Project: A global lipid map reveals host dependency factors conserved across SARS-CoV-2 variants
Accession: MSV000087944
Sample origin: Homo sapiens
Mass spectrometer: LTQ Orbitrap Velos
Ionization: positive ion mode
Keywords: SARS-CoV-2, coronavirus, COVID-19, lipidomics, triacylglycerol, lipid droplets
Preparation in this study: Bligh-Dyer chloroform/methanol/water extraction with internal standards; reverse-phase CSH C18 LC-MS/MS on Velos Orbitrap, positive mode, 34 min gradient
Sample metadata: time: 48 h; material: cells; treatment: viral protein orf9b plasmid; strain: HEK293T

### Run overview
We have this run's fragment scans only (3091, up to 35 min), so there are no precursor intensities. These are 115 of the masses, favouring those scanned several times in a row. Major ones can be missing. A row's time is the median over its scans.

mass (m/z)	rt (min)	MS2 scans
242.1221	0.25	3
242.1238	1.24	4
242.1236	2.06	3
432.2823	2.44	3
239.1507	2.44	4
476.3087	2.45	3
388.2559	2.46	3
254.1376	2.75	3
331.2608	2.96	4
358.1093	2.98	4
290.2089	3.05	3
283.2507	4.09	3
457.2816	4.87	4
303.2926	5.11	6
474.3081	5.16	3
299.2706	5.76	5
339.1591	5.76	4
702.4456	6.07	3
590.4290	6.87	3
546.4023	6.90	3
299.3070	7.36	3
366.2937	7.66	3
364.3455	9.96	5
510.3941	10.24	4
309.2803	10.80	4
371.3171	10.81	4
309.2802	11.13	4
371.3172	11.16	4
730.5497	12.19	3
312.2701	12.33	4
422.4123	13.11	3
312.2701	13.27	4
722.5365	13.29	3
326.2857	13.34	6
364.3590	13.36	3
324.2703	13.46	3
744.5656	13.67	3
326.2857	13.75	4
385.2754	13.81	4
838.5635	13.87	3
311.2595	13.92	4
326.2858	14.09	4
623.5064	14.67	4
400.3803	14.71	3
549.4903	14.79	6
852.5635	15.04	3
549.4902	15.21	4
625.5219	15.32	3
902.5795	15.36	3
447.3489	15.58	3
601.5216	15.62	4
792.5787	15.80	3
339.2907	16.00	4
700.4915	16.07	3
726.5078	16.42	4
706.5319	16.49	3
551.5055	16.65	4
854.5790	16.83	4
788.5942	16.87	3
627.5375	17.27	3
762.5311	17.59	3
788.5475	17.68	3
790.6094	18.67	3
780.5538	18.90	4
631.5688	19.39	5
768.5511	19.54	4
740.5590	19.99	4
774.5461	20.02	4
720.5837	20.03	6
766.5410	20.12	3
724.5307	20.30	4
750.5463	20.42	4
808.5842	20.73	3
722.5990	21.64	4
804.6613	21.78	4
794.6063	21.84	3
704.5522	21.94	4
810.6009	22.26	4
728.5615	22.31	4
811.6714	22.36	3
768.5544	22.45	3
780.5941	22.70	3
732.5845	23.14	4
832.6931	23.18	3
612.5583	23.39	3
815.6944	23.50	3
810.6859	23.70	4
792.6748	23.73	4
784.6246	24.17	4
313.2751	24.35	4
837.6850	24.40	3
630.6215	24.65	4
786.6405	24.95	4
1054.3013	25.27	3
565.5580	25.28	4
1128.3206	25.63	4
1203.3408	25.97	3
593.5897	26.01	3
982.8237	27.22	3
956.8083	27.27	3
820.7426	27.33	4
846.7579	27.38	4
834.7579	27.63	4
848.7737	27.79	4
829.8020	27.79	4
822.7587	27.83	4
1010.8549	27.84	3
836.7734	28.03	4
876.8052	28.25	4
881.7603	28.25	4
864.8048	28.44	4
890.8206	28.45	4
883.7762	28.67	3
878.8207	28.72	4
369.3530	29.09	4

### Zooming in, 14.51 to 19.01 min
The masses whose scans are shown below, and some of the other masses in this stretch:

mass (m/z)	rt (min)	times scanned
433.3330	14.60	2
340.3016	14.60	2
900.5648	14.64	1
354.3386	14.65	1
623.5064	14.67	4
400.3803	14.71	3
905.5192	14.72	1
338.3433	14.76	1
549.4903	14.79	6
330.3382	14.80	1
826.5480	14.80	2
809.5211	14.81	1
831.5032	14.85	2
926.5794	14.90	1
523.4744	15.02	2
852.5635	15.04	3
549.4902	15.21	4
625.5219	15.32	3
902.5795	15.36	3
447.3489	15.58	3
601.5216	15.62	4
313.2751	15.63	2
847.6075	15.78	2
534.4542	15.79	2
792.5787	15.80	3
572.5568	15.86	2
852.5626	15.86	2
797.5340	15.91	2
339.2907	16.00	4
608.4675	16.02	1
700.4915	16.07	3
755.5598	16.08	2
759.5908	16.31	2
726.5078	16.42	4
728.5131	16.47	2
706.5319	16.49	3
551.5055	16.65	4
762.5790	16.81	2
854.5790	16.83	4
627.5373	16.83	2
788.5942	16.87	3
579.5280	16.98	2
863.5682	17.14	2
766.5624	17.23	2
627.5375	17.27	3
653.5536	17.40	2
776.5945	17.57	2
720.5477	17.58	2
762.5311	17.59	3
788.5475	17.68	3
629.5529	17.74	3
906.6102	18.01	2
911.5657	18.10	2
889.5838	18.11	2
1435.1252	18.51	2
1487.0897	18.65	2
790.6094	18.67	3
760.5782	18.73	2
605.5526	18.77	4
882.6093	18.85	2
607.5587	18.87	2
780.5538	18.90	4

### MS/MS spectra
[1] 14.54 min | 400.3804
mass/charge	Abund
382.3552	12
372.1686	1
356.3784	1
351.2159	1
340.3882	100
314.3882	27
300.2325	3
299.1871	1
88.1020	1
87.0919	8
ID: Best ion formula, uncertain: C24H50NO3+. Much of the strong signal is not assigned to this ion.

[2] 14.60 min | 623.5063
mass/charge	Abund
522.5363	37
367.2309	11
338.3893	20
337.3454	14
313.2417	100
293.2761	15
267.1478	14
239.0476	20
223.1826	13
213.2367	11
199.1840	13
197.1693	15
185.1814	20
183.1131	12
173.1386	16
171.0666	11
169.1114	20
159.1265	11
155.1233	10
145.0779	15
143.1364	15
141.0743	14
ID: Best ion formula, uncertain: C41H67O4+. This scan alone may not settle the call. Much of the strong signal is not assigned to this ion.

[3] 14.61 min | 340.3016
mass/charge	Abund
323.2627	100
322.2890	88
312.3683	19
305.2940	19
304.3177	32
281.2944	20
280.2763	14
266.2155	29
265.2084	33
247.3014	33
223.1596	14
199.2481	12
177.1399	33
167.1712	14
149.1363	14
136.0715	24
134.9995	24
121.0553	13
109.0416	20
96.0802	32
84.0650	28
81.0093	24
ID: Best ion formula, uncertain: C24H38N+. This scan alone may not settle the call. Much of the strong signal is not assigned to this ion.

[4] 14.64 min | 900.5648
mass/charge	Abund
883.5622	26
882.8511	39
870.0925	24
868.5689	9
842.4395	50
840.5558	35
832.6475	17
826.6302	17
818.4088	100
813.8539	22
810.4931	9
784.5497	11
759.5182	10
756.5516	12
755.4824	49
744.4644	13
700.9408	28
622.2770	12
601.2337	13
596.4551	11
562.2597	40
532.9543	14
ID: Best ion formula, uncertain: C47H83NO13P+. This scan alone may not settle the call. Much of the strong signal is not assigned to this ion.

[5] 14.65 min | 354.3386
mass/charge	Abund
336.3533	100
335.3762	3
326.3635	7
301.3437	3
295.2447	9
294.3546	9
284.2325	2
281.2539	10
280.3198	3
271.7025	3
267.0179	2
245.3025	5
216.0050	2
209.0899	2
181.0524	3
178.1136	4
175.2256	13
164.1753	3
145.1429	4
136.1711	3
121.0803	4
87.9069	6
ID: Ion formula C22H44NO2+; adduct and structure open. This scan alone may not settle the call. Much of the strong signal is not assigned to this ion.

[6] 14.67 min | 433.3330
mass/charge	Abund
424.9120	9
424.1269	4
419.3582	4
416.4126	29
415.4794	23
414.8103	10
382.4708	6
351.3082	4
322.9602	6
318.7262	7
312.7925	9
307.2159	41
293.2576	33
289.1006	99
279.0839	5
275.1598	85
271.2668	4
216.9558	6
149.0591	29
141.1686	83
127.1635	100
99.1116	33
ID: Ion formula C27H45O4+; adduct and structure open. This scan alone may not settle the call. Much of the strong signal is not assigned to this ion.

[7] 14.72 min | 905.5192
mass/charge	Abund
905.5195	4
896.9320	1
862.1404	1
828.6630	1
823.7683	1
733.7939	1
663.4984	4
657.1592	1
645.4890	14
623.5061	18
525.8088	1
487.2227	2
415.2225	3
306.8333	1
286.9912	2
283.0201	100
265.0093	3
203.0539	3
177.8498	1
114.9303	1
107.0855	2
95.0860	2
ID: [M+Na]+ of PI 38:6, C47H79O13P. (p = 0.98).
Peaks: m/z 905.5195 C47H79NaO13P+ (precursor) | m/z 283.0201 C6H13NaO9P+

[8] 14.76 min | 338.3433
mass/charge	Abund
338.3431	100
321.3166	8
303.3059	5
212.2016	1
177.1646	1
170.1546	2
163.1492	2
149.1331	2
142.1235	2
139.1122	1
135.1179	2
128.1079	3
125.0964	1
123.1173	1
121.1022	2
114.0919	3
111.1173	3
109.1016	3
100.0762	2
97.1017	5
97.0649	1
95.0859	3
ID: Ion C22H44NO+, likely [M+H]+ of C22H43NO; structure open. (p = 0.97).
Peaks: m/z 338.3431 C22H44NO+ (precursor) | m/z 321.3166 C22H41O+ (loss of NH3) | m/z 303.3059 C22H39+ (loss of H2O + NH3) | m/z 212.2016 C13H26NO+ (loss of C9H18) | m/z 177.1646 C13H21+ | m/z 170.1546 C10H20NO+ (loss of C12H24) | m/z 163.1492 C12H19+ | m/z 149.1331 C11H17+ | m/z 142.1235 C8H16NO+ (loss of C14H28) | m/z 139.1122 C9H15O+ (loss of C13H29N) | m/z 135.1179 C10H15+ | m/z 128.1079 C7H14NO+ | m/z 125.0964 C8H13O+ | m/z 123.1173 C9H15+ | m/z 121.1022 C9H13+ | m/z 114.0919 C6H12NO+ | m/z 111.1173 C8H15+ | m/z 109.1016 C8H13+ | m/z 100.0762 C5H10NO+ | m/z 97.1017 C7H13+ | m/z 97.0649 C6H9O+ | m/z 95.0859 C7H11+

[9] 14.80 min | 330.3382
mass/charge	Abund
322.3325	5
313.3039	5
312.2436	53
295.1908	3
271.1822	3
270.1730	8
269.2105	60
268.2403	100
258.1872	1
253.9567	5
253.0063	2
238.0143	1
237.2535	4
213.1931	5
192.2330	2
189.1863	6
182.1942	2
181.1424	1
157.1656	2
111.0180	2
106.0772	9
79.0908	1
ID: Best ion formula, uncertain: C20H44NO2+. Much of the strong signal is not assigned to this ion.

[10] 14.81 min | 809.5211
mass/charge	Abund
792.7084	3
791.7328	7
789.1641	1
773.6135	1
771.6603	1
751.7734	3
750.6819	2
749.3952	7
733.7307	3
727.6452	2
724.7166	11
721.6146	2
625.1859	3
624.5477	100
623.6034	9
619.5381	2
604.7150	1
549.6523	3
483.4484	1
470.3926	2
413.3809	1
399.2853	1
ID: Best ion formula, uncertain: C41H78O13P+. Another ion of the same compound would help confirm this.

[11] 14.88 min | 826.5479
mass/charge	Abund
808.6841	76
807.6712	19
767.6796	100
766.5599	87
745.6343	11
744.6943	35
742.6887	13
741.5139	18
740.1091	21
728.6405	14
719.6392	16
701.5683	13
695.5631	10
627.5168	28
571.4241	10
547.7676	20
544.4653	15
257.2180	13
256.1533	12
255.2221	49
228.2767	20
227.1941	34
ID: Best ion formula, uncertain: C41H81NO13P+. Another ion of the same compound would help confirm this.

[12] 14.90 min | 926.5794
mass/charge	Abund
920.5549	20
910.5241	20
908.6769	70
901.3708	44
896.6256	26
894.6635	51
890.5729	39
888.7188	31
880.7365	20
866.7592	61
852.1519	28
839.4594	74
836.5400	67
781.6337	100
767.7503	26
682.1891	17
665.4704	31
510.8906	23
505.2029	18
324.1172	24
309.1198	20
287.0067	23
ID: Best ion formula, uncertain: C49H85NO13P+. This scan alone may not settle the call.

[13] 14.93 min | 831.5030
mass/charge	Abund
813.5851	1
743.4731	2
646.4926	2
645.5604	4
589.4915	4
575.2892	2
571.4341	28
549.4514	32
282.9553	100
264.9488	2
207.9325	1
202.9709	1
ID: Best ion formula, uncertain: C41H77NaO13P+. This scan alone may not settle the call.

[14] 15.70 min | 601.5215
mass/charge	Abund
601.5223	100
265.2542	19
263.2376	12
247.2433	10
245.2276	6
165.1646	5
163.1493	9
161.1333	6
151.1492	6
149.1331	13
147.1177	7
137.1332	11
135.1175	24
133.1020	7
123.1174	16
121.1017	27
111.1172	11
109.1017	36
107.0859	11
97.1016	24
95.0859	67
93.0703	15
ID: Ion C39H69O4+, likely [M+H-H2O]+ of C39H70O5; structure open. (p = 0.92). Class: Glycerolipids.
Peaks: m/z 601.5223 C39H69O4+ (precursor) | m/z 265.2542 C18H33O+ | m/z 263.2376 C18H31O+ | m/z 247.2433 C18H31+ | m/z 245.2276 C18H29+ | m/z 165.1646 C12H21+ | m/z 163.1493 C12H19+ | m/z 161.1333 C12H17+ | m/z 151.1492 C11H19+ | m/z 149.1331 C11H17+ | m/z 147.1177 C11H15+ | m/z 137.1332 C10H17+ | m/z 135.1175 C10H15+ | m/z 133.1020 C10H13+ | m/z 123.1174 C9H15+ | m/z 121.1017 C9H13+ | m/z 111.1172 C8H15+ | m/z 109.1017 C8H13+ | m/z 107.0859 C8H11+ | m/z 97.1016 C7H13+ | m/z 95.0859 C7H11+ | m/z 93.0703 C7H9+

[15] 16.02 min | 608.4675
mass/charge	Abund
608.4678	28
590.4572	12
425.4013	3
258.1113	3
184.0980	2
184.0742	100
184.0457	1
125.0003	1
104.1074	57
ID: Lipid: LPC 24:0 (C32H66NO7P, [M+H]+).
Peaks: m/z 608.4678 C32H67NO7P+ (precursor) | m/z 590.4572 C32H65NO6P+ (loss of H2O) | m/z 184.0742 C5H15NO4P+ | m/z 104.1074 C5H14NO+

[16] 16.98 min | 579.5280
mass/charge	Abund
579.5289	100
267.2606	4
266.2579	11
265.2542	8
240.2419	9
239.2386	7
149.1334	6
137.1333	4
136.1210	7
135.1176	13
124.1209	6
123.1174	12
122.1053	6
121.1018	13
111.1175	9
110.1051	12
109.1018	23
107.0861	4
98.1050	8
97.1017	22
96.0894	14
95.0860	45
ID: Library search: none. No confident formula. By mass alone: 149.1334 C11H17+, 137.1333 C10H17+, 135.1176 C10H15+, 123.1174 C9H15+, 121.1018 C9H13+, 111.1175 C8H15+, 109.1018 C8H13+, 107.0861 C8H11+, 97.1017 C7H13+, 95.0860 C7H11+.

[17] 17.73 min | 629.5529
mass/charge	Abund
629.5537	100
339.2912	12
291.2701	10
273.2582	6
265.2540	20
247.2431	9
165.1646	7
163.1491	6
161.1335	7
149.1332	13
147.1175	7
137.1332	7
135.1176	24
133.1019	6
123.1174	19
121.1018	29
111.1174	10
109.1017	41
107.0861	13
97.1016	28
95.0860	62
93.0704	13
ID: Best ion formula, uncertain: C41H73O4+.
Peaks: m/z 629.5537 C41H73O4+ (precursor) | m/z 339.2912 C21H39O3+ | m/z 291.2701 C20H35O+ | m/z 273.2582 C20H33+ | m/z 265.2540 C18H33O+ | m/z 247.2431 C18H31+ | m/z 165.1646 C12H21+ | m/z 163.1491 C12H19+ | m/z 161.1335 C12H17+ | m/z 149.1332 C11H17+ | m/z 147.1175 C11H15+ | m/z 137.1332 C10H17+ | m/z 135.1176 C10H15+ | m/z 133.1019 C10H13+ | m/z 123.1174 C9H15+ | m/z 121.1018 C9H13+ | m/z 111.1174 C8H15+ | m/z 109.1017 C8H13+ | m/z 107.0861 C8H11+ | m/z 97.1016 C7H13+ | m/z 95.0860 C7H11+ | m/z 93.0704 C7H9+

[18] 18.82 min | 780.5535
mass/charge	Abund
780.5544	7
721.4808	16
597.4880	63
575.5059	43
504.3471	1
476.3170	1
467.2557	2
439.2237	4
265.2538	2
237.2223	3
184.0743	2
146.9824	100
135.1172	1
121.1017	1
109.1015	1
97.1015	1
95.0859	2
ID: Ion C42H80NNaO8P+, likely [M+Na]+ of C42H80NO8P; structure open. (p = 0.83). Class: Glycerophospholipids.
Peaks: m/z 780.5544 C42H80NNaO8P+ (precursor) | m/z 721.4808 C39H71NaO8P+ (loss of C3H9N) | m/z 575.5059 C37H67O4+ | m/z 146.9824 C2H5NaO4P+

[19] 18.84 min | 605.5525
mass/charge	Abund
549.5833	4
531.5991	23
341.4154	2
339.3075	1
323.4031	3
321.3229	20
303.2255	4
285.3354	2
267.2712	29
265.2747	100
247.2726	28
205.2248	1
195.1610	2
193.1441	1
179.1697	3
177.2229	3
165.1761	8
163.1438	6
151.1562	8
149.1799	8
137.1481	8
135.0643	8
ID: Best ion formula, uncertain: C39H73O4+. This scan alone may not settle the call. Much of the strong signal is not assigned to this ion.

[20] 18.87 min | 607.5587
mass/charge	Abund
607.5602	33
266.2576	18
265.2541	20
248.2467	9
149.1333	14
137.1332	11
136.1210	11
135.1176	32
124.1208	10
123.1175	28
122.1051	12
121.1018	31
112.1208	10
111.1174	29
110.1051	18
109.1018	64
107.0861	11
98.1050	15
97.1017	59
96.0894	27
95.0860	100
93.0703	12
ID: Best ion formula, uncertain: C39H73O4+.

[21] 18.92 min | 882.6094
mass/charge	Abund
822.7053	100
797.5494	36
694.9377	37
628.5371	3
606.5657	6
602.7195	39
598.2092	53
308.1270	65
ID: Best ion formula, uncertain: C45H89NO13P+. Another ion of the same compound would help confirm this. Much of the strong signal is not assigned to this ion.

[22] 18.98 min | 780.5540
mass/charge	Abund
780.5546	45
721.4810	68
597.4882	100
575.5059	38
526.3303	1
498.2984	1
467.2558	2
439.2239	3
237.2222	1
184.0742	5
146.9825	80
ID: Ion C42H80NNaO8P+, likely [M+Na]+ of C42H80NO8P; structure open. (p = 0.83). Class: Glycerophospholipids.
Peaks: m/z 780.5546 C42H80NNaO8P+ (precursor) | m/z 721.4810 C39H71NaO8P+ (loss of C3H9N) | m/z 575.5059 C37H67O4+ | m/z 146.9825 C2H5NaO4P+

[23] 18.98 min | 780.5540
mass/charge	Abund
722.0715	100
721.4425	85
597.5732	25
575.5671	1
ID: Ion formula C42H80NNaO8P+; adduct and structure open. This scan alone may not settle the call. Much of the strong signal is not assigned to this ion.

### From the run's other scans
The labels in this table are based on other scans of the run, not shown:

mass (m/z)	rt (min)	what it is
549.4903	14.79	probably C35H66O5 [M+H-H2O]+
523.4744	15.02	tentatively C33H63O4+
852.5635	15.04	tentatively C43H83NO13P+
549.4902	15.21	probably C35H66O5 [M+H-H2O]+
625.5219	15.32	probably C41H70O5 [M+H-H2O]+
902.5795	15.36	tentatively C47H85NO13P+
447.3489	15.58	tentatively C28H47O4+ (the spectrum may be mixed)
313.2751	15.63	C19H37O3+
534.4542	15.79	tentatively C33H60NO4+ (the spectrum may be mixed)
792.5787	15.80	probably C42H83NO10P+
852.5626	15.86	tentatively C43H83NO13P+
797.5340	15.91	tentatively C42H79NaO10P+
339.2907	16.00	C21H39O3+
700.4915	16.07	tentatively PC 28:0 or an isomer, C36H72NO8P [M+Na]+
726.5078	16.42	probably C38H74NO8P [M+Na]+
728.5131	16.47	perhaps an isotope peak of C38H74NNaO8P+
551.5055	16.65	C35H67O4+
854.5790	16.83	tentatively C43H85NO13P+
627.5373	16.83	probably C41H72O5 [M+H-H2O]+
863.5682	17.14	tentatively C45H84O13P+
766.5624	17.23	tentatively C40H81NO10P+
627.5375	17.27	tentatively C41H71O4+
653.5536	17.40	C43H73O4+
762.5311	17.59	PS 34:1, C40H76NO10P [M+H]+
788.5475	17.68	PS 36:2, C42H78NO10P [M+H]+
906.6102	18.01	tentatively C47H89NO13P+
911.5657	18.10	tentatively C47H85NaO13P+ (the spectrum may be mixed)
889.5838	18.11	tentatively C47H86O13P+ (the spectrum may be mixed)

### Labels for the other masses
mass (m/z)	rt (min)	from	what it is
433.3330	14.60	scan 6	probably C27H45O4+ (the spectrum may be mixed)
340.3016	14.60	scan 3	tentatively C24H38N+ (the spectrum may be mixed)
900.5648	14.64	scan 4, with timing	probably [M+NH4]+ of the molecule that gives 905.5192 (PI 38:6)
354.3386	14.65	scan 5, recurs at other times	probably C22H44NO2+ (the spectrum may be mixed) (perhaps background, or a peak's tail)
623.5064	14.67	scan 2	tentatively C41H67O4+ (the spectrum may be mixed)
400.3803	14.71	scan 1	tentatively C24H50NO3+ (the spectrum may be mixed)
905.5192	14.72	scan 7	PI 38:6, C47H79O13P [M+Na]+
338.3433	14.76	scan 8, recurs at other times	probably C22H43NO [M+H]+ (perhaps background, or a peak's tail)
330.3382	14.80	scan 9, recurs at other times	tentatively C20H44NO2+ (the spectrum may be mixed) (perhaps background, or a peak's tail)
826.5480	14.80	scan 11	tentatively C41H81NO13P+
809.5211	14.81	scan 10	tentatively C41H78O13P+
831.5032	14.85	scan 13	tentatively C41H77NaO13P+
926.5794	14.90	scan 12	tentatively C49H85NO13P+
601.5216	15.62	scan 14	probably C39H70O5 [M+H-H2O]+
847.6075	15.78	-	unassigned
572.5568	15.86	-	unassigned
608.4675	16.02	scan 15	LPC 24:0, C32H66NO7P [M+H]+
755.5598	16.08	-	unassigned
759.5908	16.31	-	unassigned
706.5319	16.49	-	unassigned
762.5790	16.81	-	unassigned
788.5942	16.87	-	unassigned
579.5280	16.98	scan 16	unassigned
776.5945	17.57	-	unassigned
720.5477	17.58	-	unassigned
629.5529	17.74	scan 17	tentatively C41H73O4+
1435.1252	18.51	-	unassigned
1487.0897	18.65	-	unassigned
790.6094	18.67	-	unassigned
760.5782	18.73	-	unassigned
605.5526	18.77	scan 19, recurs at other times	tentatively C39H73O4+ (the spectrum may be mixed) (perhaps background, or a peak's tail)
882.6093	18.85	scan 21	tentatively C45H89NO13P+ (the spectrum may be mixed)
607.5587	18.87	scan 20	perhaps an isotope peak of C39H73O4+
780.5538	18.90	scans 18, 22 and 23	probably C42H80NO8P [M+Na]+

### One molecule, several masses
- At 14.72 min, 2 masses probably come from one molecule, PI 38:6 (C47H79O13P): 905.5192 [M+Na]+ and 900.5648 [M+NH4]+.